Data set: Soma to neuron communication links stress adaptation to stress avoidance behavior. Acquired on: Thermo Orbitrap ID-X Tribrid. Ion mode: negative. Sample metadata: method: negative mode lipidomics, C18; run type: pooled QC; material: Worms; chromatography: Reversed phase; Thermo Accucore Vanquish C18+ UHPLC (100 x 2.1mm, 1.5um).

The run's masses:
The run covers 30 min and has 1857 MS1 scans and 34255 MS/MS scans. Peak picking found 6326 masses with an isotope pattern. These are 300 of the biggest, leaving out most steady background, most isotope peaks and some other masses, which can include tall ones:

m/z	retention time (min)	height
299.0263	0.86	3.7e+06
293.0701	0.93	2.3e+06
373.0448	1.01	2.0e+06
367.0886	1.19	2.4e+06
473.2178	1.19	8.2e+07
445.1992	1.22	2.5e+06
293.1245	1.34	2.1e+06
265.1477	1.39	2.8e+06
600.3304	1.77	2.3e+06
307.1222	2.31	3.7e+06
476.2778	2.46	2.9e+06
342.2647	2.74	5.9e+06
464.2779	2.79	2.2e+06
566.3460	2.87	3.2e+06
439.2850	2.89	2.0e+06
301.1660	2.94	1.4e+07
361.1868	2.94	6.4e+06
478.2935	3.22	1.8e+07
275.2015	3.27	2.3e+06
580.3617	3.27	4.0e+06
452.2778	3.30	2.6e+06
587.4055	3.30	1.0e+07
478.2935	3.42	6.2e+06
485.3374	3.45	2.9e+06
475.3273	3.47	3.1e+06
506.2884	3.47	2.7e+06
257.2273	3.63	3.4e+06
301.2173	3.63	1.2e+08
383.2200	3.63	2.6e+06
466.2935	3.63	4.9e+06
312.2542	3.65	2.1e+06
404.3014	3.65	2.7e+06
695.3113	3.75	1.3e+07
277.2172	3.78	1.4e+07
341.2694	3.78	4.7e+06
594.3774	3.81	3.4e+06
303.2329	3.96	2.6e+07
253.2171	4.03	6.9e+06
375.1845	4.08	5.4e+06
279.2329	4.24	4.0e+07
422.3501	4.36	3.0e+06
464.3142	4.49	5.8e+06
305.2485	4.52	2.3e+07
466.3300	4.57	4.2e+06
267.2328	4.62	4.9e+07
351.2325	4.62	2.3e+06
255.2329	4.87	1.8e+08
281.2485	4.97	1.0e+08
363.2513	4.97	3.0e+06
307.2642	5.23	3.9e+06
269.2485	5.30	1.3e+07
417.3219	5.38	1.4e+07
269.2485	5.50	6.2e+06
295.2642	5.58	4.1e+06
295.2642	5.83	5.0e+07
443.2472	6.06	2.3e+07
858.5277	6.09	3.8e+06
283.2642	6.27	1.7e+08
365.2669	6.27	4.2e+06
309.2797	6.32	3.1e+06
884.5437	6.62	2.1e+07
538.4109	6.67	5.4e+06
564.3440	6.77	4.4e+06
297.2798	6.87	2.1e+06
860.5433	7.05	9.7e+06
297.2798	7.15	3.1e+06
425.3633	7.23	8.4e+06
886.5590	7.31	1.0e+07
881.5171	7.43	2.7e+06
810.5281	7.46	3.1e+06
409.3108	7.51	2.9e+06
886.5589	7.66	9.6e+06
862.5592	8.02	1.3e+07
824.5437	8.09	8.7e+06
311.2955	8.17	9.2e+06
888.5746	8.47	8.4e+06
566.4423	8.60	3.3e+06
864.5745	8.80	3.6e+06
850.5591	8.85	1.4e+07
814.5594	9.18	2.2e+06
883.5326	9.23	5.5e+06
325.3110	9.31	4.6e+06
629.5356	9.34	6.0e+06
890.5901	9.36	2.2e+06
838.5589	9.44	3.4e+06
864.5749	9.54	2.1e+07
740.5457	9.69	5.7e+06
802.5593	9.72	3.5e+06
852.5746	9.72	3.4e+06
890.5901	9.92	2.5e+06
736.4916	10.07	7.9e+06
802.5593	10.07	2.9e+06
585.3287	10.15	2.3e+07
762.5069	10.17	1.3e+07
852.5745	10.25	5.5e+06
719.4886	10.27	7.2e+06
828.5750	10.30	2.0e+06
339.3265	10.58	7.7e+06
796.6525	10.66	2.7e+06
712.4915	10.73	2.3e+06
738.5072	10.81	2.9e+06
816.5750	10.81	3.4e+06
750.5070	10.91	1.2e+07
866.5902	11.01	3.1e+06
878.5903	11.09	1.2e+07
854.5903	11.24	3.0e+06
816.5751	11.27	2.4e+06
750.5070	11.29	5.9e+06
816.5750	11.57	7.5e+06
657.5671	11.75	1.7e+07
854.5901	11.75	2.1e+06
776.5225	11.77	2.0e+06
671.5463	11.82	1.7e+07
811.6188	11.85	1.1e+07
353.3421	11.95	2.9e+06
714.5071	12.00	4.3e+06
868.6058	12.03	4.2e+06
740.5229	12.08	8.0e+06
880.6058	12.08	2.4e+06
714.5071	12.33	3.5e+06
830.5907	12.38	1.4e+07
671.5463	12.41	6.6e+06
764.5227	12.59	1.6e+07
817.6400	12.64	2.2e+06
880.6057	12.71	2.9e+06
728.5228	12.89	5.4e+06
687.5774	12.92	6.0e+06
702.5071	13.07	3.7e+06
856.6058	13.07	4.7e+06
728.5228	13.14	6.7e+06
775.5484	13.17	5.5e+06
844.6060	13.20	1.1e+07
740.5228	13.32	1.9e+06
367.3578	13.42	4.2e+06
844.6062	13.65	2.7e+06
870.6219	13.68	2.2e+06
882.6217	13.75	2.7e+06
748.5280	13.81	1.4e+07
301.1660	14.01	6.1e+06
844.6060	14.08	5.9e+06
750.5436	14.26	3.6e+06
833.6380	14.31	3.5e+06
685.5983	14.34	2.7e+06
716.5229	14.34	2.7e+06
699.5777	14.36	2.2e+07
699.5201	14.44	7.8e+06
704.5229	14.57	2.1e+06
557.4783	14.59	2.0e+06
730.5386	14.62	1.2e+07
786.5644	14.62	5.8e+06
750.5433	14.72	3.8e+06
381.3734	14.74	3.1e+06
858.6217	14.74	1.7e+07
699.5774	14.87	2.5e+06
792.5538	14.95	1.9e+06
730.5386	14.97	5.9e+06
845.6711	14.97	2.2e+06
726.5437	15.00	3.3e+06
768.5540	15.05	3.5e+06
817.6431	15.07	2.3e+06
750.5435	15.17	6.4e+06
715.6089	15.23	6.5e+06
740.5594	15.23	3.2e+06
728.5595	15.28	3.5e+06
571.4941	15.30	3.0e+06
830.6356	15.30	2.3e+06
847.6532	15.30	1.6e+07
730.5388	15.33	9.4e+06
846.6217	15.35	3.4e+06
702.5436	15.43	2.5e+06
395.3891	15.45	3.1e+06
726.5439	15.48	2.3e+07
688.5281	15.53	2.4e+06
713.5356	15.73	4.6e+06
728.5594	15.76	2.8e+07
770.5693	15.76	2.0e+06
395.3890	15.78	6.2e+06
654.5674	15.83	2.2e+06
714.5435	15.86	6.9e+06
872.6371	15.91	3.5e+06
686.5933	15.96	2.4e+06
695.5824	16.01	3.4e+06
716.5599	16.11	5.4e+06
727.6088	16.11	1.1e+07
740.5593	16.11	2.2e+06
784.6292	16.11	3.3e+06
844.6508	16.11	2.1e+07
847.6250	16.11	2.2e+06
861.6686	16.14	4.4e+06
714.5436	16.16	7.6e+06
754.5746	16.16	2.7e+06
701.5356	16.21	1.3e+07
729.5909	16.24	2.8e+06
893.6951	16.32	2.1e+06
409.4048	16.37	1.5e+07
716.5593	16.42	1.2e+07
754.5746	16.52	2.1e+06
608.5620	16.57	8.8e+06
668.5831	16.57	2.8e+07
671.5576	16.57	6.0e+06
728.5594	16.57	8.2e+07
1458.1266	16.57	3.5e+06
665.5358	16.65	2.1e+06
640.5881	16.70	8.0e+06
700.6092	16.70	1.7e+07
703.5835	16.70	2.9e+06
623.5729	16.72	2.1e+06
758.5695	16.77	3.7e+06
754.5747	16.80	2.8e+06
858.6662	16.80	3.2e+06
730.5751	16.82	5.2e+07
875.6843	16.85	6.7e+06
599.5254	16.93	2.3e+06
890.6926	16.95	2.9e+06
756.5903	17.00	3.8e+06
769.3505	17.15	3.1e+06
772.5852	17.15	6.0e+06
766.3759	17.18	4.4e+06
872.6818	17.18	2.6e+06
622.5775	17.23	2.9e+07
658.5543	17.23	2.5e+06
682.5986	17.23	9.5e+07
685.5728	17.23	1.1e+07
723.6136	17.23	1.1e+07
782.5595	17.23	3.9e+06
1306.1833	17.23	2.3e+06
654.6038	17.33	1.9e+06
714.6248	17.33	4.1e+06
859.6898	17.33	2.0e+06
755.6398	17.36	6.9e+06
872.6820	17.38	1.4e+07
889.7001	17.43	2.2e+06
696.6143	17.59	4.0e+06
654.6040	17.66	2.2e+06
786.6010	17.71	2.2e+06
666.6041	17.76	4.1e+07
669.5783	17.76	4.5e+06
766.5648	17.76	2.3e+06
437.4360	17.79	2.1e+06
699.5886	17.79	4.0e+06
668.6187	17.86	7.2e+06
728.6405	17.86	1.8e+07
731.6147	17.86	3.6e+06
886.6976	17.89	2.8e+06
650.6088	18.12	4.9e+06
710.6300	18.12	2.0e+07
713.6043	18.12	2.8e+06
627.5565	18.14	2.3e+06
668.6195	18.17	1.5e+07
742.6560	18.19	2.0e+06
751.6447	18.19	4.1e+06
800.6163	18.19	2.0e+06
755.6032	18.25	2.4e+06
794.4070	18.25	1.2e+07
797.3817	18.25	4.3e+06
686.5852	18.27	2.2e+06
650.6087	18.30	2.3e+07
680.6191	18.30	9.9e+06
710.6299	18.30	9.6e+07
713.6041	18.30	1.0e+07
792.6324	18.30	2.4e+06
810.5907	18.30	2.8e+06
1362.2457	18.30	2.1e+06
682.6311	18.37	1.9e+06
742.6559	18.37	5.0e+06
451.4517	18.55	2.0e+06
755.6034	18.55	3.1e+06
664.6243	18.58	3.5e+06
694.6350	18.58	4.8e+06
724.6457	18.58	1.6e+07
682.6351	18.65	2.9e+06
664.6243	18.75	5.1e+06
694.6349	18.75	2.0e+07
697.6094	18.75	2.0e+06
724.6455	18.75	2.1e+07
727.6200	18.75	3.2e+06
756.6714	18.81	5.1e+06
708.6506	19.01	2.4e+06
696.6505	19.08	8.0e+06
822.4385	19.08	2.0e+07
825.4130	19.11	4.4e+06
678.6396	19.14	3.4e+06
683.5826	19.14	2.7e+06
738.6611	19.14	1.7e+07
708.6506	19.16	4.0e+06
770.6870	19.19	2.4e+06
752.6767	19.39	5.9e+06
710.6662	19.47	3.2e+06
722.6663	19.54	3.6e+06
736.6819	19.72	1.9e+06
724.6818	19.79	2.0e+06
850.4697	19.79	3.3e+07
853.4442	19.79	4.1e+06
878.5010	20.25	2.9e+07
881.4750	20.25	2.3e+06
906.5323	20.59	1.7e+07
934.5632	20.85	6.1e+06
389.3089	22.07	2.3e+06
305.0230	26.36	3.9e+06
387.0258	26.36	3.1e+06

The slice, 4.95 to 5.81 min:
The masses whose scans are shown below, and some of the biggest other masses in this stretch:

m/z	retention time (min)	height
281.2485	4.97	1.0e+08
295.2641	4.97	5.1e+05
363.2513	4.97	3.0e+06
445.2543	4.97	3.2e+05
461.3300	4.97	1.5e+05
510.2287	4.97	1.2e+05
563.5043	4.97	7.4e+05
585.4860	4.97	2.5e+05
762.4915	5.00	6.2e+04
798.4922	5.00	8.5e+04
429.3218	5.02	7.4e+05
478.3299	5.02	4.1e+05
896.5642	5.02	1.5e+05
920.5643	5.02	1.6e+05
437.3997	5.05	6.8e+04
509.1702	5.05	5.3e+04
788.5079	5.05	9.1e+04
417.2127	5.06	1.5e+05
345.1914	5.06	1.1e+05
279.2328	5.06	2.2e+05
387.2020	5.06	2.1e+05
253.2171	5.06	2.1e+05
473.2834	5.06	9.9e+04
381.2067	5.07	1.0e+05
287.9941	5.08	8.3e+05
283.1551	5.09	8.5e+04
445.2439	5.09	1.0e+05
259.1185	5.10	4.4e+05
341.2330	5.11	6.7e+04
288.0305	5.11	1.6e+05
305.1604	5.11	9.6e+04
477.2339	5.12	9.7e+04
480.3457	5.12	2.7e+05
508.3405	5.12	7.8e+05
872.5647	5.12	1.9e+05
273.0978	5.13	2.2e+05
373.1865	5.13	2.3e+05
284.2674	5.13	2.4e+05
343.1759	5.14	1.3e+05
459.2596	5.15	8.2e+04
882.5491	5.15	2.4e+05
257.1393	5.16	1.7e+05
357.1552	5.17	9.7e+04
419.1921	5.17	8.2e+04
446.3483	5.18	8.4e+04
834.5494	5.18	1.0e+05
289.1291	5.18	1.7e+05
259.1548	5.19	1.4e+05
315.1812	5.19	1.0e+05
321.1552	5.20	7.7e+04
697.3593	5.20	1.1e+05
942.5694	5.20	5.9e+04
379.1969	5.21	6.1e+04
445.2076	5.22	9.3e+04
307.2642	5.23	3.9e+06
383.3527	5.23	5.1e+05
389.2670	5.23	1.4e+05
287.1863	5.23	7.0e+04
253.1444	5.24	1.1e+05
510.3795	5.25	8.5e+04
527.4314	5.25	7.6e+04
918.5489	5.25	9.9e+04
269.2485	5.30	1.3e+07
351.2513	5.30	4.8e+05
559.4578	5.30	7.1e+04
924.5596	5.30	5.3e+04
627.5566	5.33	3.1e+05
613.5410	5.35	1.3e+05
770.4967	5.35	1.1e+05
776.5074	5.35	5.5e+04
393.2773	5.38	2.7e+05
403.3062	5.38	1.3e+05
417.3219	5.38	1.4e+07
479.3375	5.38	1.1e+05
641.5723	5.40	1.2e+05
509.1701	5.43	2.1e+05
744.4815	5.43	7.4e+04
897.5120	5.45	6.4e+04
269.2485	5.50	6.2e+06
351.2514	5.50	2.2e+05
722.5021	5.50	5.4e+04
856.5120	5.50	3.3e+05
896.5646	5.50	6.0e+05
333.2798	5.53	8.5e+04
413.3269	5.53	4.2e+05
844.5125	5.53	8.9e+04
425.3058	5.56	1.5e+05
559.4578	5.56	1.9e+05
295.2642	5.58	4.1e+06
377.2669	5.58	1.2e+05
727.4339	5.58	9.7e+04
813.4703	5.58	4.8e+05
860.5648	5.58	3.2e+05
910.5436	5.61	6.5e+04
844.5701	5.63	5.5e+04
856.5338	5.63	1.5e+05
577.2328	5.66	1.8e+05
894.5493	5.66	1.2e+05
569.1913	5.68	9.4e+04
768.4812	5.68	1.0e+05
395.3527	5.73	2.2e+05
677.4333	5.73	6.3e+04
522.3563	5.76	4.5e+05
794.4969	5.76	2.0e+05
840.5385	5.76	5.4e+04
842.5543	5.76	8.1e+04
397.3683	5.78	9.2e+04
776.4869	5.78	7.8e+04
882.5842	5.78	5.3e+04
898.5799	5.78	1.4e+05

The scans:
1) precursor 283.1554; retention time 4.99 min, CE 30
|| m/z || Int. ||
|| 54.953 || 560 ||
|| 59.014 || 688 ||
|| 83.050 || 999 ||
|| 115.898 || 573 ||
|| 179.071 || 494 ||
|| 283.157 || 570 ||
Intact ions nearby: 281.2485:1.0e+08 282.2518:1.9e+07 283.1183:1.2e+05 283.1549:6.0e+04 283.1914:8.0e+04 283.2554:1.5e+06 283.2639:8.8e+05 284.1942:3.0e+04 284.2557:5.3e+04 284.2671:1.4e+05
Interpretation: The ion is C15H23O5-. A better scan would help confirm this. The spectrum may be mixed.
Peak assignments: m/z 283.157 C15H23O5- (precursor); m/z 179.071 C10H11O3-; m/z 83.050 C5H7O-; m/z 59.014 C2H3O2-

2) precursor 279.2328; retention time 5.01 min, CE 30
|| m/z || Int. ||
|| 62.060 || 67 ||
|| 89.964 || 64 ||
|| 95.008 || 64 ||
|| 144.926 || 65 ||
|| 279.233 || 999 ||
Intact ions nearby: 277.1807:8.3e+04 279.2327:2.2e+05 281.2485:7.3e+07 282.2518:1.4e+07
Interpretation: Tentative composition C18H31O2-. A better scan would help confirm this.

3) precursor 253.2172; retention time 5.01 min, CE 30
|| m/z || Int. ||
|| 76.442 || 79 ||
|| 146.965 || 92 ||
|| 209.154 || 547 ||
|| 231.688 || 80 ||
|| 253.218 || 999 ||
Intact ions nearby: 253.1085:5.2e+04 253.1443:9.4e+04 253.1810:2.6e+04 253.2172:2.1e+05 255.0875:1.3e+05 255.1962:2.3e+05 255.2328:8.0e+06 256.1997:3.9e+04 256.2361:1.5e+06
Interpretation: The ion is C16H29O2-. A better scan would help confirm this.
Peak assignments: m/z 253.218 C16H29O2- (precursor); m/z 209.154 C13H21O2- (loss of C3H8)

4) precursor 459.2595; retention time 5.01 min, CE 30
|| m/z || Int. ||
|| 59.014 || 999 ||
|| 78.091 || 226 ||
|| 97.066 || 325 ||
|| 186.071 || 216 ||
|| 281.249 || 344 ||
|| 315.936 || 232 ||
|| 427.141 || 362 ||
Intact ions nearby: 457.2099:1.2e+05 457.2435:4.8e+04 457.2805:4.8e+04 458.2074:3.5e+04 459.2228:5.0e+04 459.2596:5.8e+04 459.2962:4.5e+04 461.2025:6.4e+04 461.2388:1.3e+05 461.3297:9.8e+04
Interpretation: Tentative composition C23H39O9-. A better scan would help confirm this. The spectrum may be mixed.
Peak assignments: m/z 281.249 C18H33O2-; m/z 97.066 C6H9O-; m/z 59.014 C2H3O2-

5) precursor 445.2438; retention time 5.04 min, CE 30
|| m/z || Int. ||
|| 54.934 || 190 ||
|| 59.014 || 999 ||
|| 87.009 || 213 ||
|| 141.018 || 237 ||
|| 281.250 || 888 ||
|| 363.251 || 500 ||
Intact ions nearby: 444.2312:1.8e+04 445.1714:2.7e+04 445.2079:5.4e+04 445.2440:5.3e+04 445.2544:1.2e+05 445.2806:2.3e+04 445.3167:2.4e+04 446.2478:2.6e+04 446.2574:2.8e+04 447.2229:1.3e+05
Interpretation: Tentative composition C22H37O9-. A better scan would help confirm this. The spectrum may be mixed.

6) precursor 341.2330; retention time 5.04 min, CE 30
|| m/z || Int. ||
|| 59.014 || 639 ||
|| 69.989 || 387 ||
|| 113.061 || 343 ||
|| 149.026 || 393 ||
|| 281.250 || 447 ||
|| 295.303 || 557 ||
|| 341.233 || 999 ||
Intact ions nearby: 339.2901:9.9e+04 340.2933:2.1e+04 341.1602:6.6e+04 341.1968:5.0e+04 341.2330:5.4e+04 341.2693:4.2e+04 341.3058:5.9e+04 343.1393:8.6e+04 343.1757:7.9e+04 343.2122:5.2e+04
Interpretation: Tentative composition C19H33O5-. The spectrum may be mixed.

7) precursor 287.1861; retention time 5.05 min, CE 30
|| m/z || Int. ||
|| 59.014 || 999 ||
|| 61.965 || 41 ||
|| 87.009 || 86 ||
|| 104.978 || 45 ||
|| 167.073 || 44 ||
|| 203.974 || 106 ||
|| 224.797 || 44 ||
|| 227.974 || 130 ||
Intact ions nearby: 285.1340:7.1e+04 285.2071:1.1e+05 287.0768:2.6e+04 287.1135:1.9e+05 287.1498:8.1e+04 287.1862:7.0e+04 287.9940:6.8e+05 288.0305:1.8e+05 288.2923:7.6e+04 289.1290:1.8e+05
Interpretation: The ion is C15H27O5-. This ion alone may not settle the call.
Peak assignments: m/z 87.009 C3H3O3-; m/z 59.014 C2H3O2-

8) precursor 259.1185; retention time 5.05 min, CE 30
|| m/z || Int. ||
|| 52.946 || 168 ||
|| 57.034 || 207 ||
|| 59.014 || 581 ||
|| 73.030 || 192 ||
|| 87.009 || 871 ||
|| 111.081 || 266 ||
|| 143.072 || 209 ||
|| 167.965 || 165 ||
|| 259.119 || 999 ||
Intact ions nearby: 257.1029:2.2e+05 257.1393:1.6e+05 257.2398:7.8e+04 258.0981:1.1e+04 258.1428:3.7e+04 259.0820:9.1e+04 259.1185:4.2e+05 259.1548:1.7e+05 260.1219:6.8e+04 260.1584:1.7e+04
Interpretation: The ion is C12H19O6-.
Peak assignments: m/z 259.119 C12H19O6- (precursor); m/z 143.072 C7H11O3-; m/z 111.081 C7H11O-; m/z 87.009 C3H3O3-; m/z 73.030 C3H5O2-; m/z 59.014 C2H3O2-; m/z 57.034 C3H5O-

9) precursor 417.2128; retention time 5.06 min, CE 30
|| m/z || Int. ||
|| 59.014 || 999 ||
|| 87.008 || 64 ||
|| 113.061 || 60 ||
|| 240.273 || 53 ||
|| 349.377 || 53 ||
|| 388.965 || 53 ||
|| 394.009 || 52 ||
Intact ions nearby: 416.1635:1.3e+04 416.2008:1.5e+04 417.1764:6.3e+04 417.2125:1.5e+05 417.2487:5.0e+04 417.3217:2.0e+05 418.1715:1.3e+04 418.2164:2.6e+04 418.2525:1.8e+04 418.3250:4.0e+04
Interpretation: The ion is C20H33O9-.
Peak assignments: m/z 113.061 C6H9O2-; m/z 87.008 C3H3O3-; m/z 59.014 C2H3O2-

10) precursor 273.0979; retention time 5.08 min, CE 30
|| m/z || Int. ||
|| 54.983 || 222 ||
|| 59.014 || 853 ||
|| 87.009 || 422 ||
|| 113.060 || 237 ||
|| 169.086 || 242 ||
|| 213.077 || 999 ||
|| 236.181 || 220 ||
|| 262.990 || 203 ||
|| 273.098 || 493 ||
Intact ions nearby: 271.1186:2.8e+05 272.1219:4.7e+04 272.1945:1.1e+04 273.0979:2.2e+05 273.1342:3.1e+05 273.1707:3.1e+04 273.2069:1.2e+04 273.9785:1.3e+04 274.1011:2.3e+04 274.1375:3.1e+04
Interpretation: The ion is C12H17O7-.
Peak assignments: m/z 273.098 C12H17O7- (precursor); m/z 213.077 C10H13O5- (loss of C2H4O2); m/z 169.086 C9H13O3-; m/z 113.060 C6H9O2-; m/z 87.009 C3H3O3-; m/z 59.014 C2H3O2-

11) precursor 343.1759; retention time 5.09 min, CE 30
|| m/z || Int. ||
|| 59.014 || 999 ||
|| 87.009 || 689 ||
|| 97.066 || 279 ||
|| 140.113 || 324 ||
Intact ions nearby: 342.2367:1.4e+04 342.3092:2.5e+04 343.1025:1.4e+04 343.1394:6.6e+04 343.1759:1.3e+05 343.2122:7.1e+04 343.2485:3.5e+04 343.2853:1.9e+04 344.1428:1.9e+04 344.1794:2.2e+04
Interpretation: The ion is C17H27O7-.
Peak assignments: m/z 97.066 C6H9O-; m/z 87.009 C3H3O3-; m/z 59.014 C2H3O2-

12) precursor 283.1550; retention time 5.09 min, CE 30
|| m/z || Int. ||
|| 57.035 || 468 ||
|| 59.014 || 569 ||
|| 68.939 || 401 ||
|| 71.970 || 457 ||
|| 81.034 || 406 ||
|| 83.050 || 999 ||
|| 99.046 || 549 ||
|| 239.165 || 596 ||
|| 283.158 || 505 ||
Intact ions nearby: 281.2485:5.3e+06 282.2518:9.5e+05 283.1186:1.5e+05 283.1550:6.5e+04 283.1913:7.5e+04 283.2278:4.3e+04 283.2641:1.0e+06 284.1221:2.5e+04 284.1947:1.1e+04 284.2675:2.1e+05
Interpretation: The ion is C15H23O5-.
Peak assignments: m/z 283.158 C15H23O5- (precursor); m/z 239.165 C14H23O3- (loss of CO2); m/z 99.046 C5H7O2-; m/z 83.050 C5H7O-; m/z 81.034 C5H5O-; m/z 59.014 C2H3O2-; m/z 57.035 C3H5O-

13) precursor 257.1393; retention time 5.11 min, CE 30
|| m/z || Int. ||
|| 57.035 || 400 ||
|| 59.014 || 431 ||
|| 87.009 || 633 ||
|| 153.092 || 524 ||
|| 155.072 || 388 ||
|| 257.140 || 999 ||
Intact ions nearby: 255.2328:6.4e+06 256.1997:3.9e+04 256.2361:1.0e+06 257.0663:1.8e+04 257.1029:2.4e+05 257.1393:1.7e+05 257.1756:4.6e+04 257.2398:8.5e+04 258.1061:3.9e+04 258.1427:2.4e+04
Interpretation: The ion is C13H21O5-.
Peak assignments: m/z 257.140 C13H21O5- (precursor); m/z 155.072 C8H11O3-; m/z 153.092 C9H13O2-; m/z 87.009 C3H3O3-; m/z 59.014 C2H3O2-; m/z 57.035 C3H5O-

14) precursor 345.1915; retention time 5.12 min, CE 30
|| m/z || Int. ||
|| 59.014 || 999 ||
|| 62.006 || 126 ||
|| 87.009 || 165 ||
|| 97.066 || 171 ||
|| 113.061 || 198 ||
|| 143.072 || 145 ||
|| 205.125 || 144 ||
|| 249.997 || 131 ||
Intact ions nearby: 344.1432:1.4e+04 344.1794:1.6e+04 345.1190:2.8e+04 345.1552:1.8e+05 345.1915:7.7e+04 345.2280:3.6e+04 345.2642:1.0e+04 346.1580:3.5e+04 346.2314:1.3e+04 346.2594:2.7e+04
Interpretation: The ion is C17H29O7-.
Peak assignments: m/z 143.072 C7H11O3-; m/z 113.061 C6H9O2-; m/z 97.066 C6H9O-; m/z 87.009 C3H3O3-; m/z 59.014 C2H3O2-

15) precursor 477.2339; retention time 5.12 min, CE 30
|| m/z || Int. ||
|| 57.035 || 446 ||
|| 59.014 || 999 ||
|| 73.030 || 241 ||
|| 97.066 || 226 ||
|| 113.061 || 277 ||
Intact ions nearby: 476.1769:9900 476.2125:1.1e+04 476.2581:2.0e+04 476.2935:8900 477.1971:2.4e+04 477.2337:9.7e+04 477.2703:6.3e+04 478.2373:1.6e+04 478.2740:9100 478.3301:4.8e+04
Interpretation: Tentative composition C22H37O11-.
Peak assignments: m/z 113.061 C6H9O2-; m/z 97.066 C6H9O-; m/z 73.030 C3H5O2-; m/z 59.014 C2H3O2-; m/z 57.035 C3H5O-

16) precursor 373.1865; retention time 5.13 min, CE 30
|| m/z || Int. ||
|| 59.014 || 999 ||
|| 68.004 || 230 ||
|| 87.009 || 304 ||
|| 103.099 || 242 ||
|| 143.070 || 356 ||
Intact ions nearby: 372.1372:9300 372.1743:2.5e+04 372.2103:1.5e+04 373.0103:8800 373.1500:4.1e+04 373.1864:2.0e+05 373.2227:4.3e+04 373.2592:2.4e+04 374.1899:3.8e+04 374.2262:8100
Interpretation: The ion is C18H29O8-.
Peak assignments: m/z 87.009 C3H3O3-; m/z 59.014 C2H3O2-

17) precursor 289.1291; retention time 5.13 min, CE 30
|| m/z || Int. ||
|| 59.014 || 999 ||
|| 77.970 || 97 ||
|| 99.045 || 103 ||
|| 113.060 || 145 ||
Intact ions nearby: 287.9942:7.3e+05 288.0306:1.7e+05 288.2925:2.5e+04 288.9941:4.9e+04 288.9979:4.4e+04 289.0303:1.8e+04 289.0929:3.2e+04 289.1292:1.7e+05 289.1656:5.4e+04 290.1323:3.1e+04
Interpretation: The ion is C13H21O7-.
Peak assignments: m/z 113.060 C6H9O2-; m/z 99.045 C5H7O2-; m/z 59.014 C2H3O2-

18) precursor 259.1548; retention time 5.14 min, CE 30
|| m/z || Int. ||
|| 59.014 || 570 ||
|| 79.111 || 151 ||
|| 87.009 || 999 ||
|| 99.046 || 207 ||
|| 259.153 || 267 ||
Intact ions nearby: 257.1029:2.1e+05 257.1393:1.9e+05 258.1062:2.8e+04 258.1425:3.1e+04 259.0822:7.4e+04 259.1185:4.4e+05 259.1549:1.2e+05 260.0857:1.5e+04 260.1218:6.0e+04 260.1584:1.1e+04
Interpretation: The ion is C13H23O5-.
Peak assignments: m/z 259.153 C13H23O5- (precursor); m/z 99.046 C5H7O2-; m/z 87.009 C3H3O3-; m/z 59.014 C2H3O2-

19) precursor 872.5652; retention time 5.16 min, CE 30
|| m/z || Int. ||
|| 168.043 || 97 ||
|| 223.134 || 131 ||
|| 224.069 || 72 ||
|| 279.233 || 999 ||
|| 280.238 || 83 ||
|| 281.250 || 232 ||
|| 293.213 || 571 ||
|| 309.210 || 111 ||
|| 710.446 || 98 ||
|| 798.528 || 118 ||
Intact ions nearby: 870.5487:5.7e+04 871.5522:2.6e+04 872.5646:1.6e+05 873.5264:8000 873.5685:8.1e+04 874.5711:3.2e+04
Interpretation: Tentative composition C46H83NO12P-. Likely class: Glycerophospholipids.
Peak assignments: m/z 798.528 C43H77NO10P- (loss of C3H6O2); m/z 309.210 C21H27NO-•; m/z 293.213 C18H29O3-; m/z 279.233 C18H31O2-; m/z 224.069 C7H15NO5P-; m/z 223.134 C13H19O3-; m/z 168.043 C4H11NO4P-

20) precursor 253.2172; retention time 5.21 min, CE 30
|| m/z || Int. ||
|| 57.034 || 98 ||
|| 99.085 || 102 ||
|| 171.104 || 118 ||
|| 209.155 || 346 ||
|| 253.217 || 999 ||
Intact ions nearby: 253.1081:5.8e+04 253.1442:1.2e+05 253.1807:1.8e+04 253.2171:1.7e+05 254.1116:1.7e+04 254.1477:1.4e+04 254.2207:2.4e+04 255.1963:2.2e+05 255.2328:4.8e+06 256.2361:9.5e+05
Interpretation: C16H29O2-; most likely C16H30O2 as [M-H]-. No structure assigned. The spectrum may be mixed.
Peak assignments: m/z 253.217 C16H29O2- (precursor); m/z 209.155 C13H21O2- (loss of C3H8); m/z 57.034 C3H5O-

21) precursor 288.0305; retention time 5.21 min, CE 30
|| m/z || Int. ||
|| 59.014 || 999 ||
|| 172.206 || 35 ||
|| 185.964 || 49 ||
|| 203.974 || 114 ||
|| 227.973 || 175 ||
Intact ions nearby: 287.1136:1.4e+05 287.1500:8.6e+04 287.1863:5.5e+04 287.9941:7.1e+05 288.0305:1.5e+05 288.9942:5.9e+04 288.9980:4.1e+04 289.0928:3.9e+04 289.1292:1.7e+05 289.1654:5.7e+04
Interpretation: Tentative formulas, best first: C11H12Cl2N3O2-, score 0.53. If right, neutral C11H13Cl2N3O2, [M-H]-. Assuming C11H12Cl2N3O2-: assigned product ions: 227.973 C8H4Cl2N3O-, 203.974 C6H4Cl2N3O-, 185.964 C6H2Cl2N3-, 59.014 C2H3O2-. The spectrum may be mixed.

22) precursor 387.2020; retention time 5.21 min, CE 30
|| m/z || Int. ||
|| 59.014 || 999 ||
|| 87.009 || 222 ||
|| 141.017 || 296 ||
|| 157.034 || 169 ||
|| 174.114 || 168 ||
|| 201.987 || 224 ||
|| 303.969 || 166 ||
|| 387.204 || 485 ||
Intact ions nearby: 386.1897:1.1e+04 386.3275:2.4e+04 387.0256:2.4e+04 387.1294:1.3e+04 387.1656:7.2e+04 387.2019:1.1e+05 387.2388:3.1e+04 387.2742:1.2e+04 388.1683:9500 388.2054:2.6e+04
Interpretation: Tentative composition C19H31O8-. A better scan would help confirm this. The spectrum may be mixed.
Peak assignments: m/z 387.204 C19H31O8- (precursor); m/z 87.009 C3H3O3-; m/z 59.014 C2H3O2-

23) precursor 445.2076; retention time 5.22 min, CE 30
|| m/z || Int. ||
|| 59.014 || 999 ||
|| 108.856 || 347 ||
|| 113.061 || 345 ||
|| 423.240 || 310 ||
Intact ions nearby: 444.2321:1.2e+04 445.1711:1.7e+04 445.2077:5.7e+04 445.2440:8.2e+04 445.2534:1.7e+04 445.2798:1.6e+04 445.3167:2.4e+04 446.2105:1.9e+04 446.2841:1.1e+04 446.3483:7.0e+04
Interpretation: Tentative composition C21H33O10-. This ion alone may not settle the call. The spectrum may be mixed.
Peak assignments: m/z 113.061 C6H9O2-; m/z 59.014 C2H3O2-

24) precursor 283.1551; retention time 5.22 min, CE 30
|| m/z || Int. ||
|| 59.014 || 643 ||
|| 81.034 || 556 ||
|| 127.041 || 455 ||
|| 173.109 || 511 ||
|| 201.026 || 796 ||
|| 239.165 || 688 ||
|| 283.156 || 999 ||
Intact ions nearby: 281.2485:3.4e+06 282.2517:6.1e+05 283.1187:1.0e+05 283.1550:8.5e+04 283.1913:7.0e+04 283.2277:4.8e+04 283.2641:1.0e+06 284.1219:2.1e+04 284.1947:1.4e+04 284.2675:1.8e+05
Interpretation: Tentative composition C15H23O5-. The spectrum may be mixed.
Peak assignments: m/z 283.156 C15H23O5- (precursor); m/z 239.165 C14H23O3- (loss of CO2); m/z 127.041 C6H7O3-; m/z 81.034 C5H5O-; m/z 59.014 C2H3O2-
Structure candidates for C15H24O5 [M-H]-, most likely first: 5-hexyl-3-(2-hydroxybutanoyl)-5-methyloxolane-2,4-dione, CCCCCCC1(C)OC(=O)C(C(=O)C(O)CC)C1=O, p=0.10; other, p=0.90

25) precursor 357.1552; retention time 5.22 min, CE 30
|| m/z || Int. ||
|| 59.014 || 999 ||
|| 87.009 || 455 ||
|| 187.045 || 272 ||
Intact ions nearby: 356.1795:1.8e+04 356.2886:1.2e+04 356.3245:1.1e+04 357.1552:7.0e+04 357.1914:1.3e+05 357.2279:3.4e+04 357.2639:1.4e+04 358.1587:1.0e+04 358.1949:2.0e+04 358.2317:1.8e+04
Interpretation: Tentative composition C17H25O8-. The spectrum may be mixed.
Peak assignments: m/z 87.009 C3H3O3-; m/z 59.014 C2H3O2-

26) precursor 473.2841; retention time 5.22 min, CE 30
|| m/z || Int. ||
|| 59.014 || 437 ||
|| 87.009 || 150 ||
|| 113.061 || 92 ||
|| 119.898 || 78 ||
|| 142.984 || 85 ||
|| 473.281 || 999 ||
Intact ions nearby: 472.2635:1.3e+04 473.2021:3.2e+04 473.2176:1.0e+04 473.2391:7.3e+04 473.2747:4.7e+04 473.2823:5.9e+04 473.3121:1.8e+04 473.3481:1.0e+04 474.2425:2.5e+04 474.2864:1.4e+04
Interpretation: Tentative formulas, best first: C27H41N2O3S-, score 0.27. The spectrum may be mixed.

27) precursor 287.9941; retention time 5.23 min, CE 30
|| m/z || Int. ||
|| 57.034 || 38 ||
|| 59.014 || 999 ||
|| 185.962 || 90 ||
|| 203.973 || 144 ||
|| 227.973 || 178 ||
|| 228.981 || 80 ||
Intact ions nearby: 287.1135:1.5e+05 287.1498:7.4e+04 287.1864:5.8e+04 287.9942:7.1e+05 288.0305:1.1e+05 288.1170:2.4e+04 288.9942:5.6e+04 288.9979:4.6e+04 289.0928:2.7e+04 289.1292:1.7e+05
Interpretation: Neutral losses: C2H4O2 to 227.973. Tentative formulas, best first: C8H8N3O5P2-, score 0.73. If right, neutral C8H9N3O5P2, [M-H]-. Assuming C8H8N3O5P2-: fragments: 227.973 C6H4N3O3P2-, 203.973 C4H4N3O3P2-, 59.014 C2H3O2-.

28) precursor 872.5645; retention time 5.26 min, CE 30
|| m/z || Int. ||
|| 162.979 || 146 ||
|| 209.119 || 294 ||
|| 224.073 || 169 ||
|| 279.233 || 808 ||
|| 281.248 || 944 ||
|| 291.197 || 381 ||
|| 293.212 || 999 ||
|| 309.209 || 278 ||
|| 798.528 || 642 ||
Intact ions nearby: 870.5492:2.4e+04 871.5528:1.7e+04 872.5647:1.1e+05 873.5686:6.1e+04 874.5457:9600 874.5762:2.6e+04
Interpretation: Tentative composition C46H83NO12P-. Likely class: Glycerophospholipids.
Peak assignments: m/z 798.528 C43H77NO10P- (loss of C3H6O2); m/z 309.209 C21H27NO-•; m/z 293.212 C18H29O3-; m/z 291.197 C18H27O3-; m/z 281.248 C18H33O2-; m/z 279.233 C18H31O2-; m/z 209.119 C12H17O3-

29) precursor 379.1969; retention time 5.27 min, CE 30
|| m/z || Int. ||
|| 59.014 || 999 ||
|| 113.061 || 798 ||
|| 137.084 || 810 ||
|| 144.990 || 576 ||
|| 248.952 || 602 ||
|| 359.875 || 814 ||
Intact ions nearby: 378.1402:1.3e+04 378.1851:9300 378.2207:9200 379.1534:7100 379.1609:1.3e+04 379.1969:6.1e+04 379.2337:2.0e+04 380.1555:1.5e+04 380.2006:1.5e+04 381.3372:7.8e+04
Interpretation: Tentative composition C17H31O9-. A better scan would help confirm this. Some main peaks are unassigned, so the spectrum may be mixed.

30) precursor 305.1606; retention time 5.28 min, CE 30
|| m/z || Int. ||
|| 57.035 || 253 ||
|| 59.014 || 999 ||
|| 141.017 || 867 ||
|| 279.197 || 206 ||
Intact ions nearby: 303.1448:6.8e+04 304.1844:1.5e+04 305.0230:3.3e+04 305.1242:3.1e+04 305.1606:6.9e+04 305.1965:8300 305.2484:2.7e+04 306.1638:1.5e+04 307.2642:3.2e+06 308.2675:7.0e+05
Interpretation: Tentative composition C14H25O7-. A better scan would help confirm this. The spectrum may be mixed.
Peak assignments: m/z 59.014 C2H3O2-; m/z 57.035 C3H5O-

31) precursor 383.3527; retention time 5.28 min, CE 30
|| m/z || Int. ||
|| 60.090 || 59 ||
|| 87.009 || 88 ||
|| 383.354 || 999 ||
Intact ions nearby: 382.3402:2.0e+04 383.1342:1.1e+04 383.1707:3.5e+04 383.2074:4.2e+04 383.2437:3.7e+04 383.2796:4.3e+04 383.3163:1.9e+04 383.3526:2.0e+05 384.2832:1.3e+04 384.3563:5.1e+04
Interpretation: Tentative composition C24H47O3-. A better scan would help confirm this.
Peak assignments: m/z 383.354 C24H47O3- (precursor); m/z 87.009 C3H3O3-

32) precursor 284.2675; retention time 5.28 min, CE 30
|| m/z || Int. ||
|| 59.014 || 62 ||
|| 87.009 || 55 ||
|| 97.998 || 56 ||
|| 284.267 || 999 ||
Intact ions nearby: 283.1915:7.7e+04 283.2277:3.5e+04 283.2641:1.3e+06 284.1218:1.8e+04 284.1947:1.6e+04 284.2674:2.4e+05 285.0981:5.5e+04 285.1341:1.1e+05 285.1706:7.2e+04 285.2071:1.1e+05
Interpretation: The ion is C18H35O2-. The selected precursor is its M+1 isotope peak.

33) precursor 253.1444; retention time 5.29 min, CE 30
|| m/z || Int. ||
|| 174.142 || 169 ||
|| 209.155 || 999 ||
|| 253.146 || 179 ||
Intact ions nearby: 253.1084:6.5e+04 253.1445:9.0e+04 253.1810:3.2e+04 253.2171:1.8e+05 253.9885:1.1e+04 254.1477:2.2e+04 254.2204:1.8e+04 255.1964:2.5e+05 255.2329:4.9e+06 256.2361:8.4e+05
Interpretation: C14H21O4-; most likely C14H22O4 as [M-H]-. No structure assigned. A better scan would help confirm this. The spectrum may be mixed.
Peak assignments: m/z 253.146 C14H21O4- (precursor); m/z 209.155 C13H21O2- (loss of CO2); m/z 174.142 C13H18-•
Structure candidates for C14H22O4 [M-H]-, most likely first: C=C1C(=O)OC(CCCCCCCC)C1C(=O)O, p=0.25; other, p=0.75

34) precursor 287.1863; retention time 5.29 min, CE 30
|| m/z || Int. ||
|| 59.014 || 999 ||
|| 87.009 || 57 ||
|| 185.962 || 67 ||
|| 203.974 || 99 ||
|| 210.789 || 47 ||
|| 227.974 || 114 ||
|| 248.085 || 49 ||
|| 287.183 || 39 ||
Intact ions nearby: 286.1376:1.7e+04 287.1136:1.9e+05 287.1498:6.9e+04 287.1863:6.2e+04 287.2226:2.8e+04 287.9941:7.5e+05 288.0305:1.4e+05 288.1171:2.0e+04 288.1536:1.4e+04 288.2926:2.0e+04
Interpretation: Tentative composition C15H27O5-. This ion alone may not settle the call. The spectrum may be mixed.
Peak assignments: m/z 87.009 C3H3O3-; m/z 59.014 C2H3O2-

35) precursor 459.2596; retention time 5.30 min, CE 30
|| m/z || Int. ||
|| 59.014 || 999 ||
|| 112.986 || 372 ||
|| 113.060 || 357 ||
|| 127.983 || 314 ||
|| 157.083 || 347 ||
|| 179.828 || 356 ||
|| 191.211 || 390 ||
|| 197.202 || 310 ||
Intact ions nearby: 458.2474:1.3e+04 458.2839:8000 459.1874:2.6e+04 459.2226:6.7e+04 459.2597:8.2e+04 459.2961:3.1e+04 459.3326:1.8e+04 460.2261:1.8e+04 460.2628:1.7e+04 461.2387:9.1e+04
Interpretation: Tentative composition C23H39O9-. A better scan would help confirm this. Some main peaks are unassigned, so the spectrum may be mixed. The spectrum may be mixed.

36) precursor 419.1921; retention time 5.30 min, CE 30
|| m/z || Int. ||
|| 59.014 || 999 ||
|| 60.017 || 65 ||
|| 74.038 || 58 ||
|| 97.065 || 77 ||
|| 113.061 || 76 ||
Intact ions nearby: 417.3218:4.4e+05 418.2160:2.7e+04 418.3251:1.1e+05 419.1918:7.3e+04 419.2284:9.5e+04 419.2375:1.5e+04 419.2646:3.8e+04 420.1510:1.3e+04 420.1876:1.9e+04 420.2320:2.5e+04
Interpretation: The ion is C19H31O10-. A better scan would help confirm this. The spectrum may be mixed.
Peak assignments: m/z 113.061 C6H9O2-; m/z 97.065 C6H9O-; m/z 59.014 C2H3O2-

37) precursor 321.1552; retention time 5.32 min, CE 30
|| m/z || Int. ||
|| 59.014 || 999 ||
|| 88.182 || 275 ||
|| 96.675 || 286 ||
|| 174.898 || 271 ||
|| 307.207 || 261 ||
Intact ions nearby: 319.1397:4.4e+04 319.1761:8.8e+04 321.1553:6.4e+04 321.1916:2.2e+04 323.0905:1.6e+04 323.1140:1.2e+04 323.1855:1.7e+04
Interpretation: Tentative composition C14H25O8-. Some main peaks are unassigned, so the spectrum may be mixed.

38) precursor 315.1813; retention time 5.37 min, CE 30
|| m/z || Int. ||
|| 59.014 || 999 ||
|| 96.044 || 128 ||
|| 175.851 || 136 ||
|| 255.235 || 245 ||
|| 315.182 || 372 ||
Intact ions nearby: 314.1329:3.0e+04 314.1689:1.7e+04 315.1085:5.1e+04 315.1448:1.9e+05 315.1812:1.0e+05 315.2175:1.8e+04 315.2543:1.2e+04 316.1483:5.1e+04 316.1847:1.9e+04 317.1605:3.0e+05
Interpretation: Tentative composition C16H27O6-. A better scan would help confirm this. The spectrum may be mixed.
Peak assignments: m/z 315.182 C16H27O6- (precursor); m/z 59.014 C2H3O2-

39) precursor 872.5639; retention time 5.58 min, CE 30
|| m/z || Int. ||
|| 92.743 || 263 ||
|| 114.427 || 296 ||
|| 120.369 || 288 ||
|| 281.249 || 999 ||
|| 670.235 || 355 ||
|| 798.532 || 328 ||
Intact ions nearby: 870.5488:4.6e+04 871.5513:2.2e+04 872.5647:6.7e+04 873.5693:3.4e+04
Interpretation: C46H83NO12P-; most likely C46H84NO12P as [M-H]-. No structure assigned.

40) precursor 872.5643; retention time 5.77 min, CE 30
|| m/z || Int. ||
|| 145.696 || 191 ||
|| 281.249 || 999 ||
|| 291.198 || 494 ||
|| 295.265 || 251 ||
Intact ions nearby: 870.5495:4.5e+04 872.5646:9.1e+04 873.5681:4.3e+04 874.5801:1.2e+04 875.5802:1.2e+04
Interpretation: C46H83NO12P-; most likely C45H82NO10P as [M+HCOO]-. No structure assigned. Likely class: Glycerophospholipids.
Peak assignments: m/z 295.265 C19H35O2-; m/z 291.198 C21H25N-•; m/z 281.249 C18H33O2-
Structure candidates for C46H84NO12P [M-H]-, most likely first: CCCCCCC=CCCCCCCCCCC(=O)OC(COC(=O)CCCC=CCC1C(O)CC(O)OC1C=CC(O)CCCCC)COP(=O)([O-])OCC[N+](C)(C)C, p=0.05; CCCCCCC=CCCCCCCCCCC(=O)OC(COC(=O)CCCCC(=O)CC1C(O)CC(O)C1C=CC(O)CCCCC)COP(=O)([O-])OCC[N+](C)(C)C, p=0.04; CCCCCCC=CCCCCCCCCCC(=O)OCC(COP(=O)([O-])OCC[N+](C)(C)C)OC(=O)CCCC=CCC1C(O)CC(O)OC1C=CC(O)CCCCC, p=0.04; other, p=0.87

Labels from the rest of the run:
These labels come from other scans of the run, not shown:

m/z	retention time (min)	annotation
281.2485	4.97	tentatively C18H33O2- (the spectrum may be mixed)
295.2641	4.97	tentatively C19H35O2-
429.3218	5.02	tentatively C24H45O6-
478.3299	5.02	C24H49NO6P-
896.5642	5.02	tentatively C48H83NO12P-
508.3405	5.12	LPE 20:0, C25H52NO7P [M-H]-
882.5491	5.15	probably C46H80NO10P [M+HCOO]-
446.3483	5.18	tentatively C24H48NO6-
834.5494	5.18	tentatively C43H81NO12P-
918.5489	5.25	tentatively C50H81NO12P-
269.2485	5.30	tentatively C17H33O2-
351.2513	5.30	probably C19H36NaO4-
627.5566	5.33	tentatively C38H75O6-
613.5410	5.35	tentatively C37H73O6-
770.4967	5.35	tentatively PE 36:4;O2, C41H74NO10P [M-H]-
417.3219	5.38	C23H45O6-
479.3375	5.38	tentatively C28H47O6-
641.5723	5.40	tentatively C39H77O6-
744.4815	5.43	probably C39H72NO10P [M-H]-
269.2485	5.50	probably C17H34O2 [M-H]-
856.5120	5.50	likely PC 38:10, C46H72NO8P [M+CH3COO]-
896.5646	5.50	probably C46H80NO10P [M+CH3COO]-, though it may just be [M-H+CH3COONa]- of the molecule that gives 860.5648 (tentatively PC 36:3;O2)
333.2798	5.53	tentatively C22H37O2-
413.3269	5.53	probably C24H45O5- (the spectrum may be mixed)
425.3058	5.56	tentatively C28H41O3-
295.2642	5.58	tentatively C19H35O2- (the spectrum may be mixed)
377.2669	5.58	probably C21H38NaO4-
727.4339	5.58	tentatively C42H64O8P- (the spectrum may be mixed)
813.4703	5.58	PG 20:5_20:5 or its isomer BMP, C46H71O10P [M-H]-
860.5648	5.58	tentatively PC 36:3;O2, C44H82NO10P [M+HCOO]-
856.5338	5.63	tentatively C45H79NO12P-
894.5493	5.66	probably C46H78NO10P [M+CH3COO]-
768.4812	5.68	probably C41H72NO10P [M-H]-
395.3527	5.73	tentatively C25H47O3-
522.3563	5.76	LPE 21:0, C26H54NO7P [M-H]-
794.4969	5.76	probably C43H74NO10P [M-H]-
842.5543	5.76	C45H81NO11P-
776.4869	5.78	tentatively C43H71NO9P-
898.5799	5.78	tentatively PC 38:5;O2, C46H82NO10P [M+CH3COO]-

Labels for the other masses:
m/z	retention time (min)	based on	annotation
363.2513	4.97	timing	probably [M-H+CH3COONa]- of the molecule that gives 281.2485 (tentatively C18H34O2)
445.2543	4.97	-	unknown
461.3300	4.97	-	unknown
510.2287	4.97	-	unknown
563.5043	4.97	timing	probably [2M-H]- of the molecule that gives 281.2485 (tentatively C18H34O2)
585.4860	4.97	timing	probably [2M+Na-2H]- of the molecule that gives 281.2485 (tentatively C18H34O2)
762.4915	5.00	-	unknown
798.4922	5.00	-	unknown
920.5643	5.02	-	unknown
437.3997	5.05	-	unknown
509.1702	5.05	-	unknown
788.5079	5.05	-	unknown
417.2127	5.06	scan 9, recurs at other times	C20H33O9- (perhaps background, or a peak's tail)
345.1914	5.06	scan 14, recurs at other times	C17H29O7- (perhaps background, or a peak's tail)
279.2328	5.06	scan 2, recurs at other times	tentatively C18H31O2- (perhaps background, or a peak's tail)
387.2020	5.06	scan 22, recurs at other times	tentatively C19H31O8- (the spectrum may be mixed) (perhaps background, or a peak's tail)
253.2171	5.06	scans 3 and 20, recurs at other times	probably C16H30O2 [M-H]- (the spectrum may be mixed) (perhaps background, or a peak's tail)
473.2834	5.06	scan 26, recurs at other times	unknown (perhaps background, or a peak's tail)
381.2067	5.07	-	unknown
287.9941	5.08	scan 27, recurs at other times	unknown (perhaps background, or a peak's tail)
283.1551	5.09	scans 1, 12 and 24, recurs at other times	probably C15H23O5- (the spectrum may be mixed) (perhaps background, or a peak's tail)
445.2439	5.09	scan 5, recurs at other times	tentatively C22H37O9- (the spectrum may be mixed) (perhaps background, or a peak's tail)
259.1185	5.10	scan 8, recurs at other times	C12H19O6- (perhaps background, or a peak's tail)
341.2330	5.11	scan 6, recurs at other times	tentatively C19H33O5- (the spectrum may be mixed) (perhaps background, or a peak's tail)
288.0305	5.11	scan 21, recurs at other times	unknown (perhaps background, or a peak's tail)
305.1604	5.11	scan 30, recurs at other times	tentatively C14H25O7- (the spectrum may be mixed) (perhaps background, or a peak's tail)
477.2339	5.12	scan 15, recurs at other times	tentatively C22H37O11- (perhaps background, or a peak's tail)
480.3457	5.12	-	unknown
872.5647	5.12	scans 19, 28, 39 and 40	probably C46H84NO12P [M-H]-
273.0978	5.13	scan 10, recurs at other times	C12H17O7- (perhaps background, or a peak's tail)
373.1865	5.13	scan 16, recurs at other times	C18H29O8- (perhaps background, or a peak's tail)
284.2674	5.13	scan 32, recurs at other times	perhaps an isotope peak of C18H35O2- (perhaps background, or a peak's tail)
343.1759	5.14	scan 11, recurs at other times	C17H27O7- (perhaps background, or a peak's tail)
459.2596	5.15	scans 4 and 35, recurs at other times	tentatively C23H39O9- (the spectrum may be mixed) (perhaps background, or a peak's tail)
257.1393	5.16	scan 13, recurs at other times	C13H21O5- (perhaps background, or a peak's tail)
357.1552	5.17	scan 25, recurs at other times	tentatively C17H25O8- (the spectrum may be mixed) (perhaps background, or a peak's tail)
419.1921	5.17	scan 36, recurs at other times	probably C19H31O10- (the spectrum may be mixed) (perhaps background, or a peak's tail)
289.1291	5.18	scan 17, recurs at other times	C13H21O7- (perhaps background, or a peak's tail)
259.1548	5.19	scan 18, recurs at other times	C13H23O5- (perhaps background, or a peak's tail)
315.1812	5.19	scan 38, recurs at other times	tentatively C16H27O6- (the spectrum may be mixed) (perhaps background, or a peak's tail)
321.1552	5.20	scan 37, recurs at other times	tentatively C14H25O8- (the spectrum may be mixed) (perhaps background, or a peak's tail)
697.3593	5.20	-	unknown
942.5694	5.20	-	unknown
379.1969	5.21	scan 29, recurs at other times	tentatively C17H31O9- (the spectrum may be mixed) (perhaps background, or a peak's tail)
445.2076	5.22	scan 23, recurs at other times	tentatively C21H33O10- (the spectrum may be mixed) (perhaps background, or a peak's tail)
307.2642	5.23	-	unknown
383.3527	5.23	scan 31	tentatively C24H47O3-
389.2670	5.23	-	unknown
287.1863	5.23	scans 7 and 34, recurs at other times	probably C15H27O5- (perhaps background, or a peak's tail)
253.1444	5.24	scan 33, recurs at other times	probably C14H22O4 [M-H]- (the spectrum may be mixed) (perhaps background, or a peak's tail)
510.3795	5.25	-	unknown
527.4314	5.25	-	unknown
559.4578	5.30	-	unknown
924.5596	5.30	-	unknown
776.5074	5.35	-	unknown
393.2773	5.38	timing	probably [M+Cl]- of the molecule that gives 417.3219 (C21H42O4)
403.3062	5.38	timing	probably [M+HCOO]- of the molecule that gives 417.3219 (C21H42O4)
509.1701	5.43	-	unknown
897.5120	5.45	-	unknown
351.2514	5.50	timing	probably [M-H+CH3COONa]- of the molecule that gives 269.2485 (C17H34O2)
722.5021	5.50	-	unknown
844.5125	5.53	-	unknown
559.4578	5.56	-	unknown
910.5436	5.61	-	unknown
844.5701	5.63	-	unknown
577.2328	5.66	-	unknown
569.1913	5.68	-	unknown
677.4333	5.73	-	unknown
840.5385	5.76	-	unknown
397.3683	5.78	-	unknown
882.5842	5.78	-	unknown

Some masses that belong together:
- At 4.97 min, 4 masses probably come from one molecule, C18H34O2: 281.2485 [M-H]-, 363.2513 [M-H+CH3COONa]-, 563.5043 [2M-H]- and 585.4860 [2M+Na-2H]-.
- At 5.38 min, 3 masses probably come from one molecule, C21H42O4: 417.3219 [M+CH3COO]-, 403.3062 [M+HCOO]- and 393.2773 [M+Cl]-.
- At 5.50 min, 2 masses probably come from one molecule, C17H34O2: 269.2485 [M-H]- and 351.2514 [M-H+CH3COONa]-.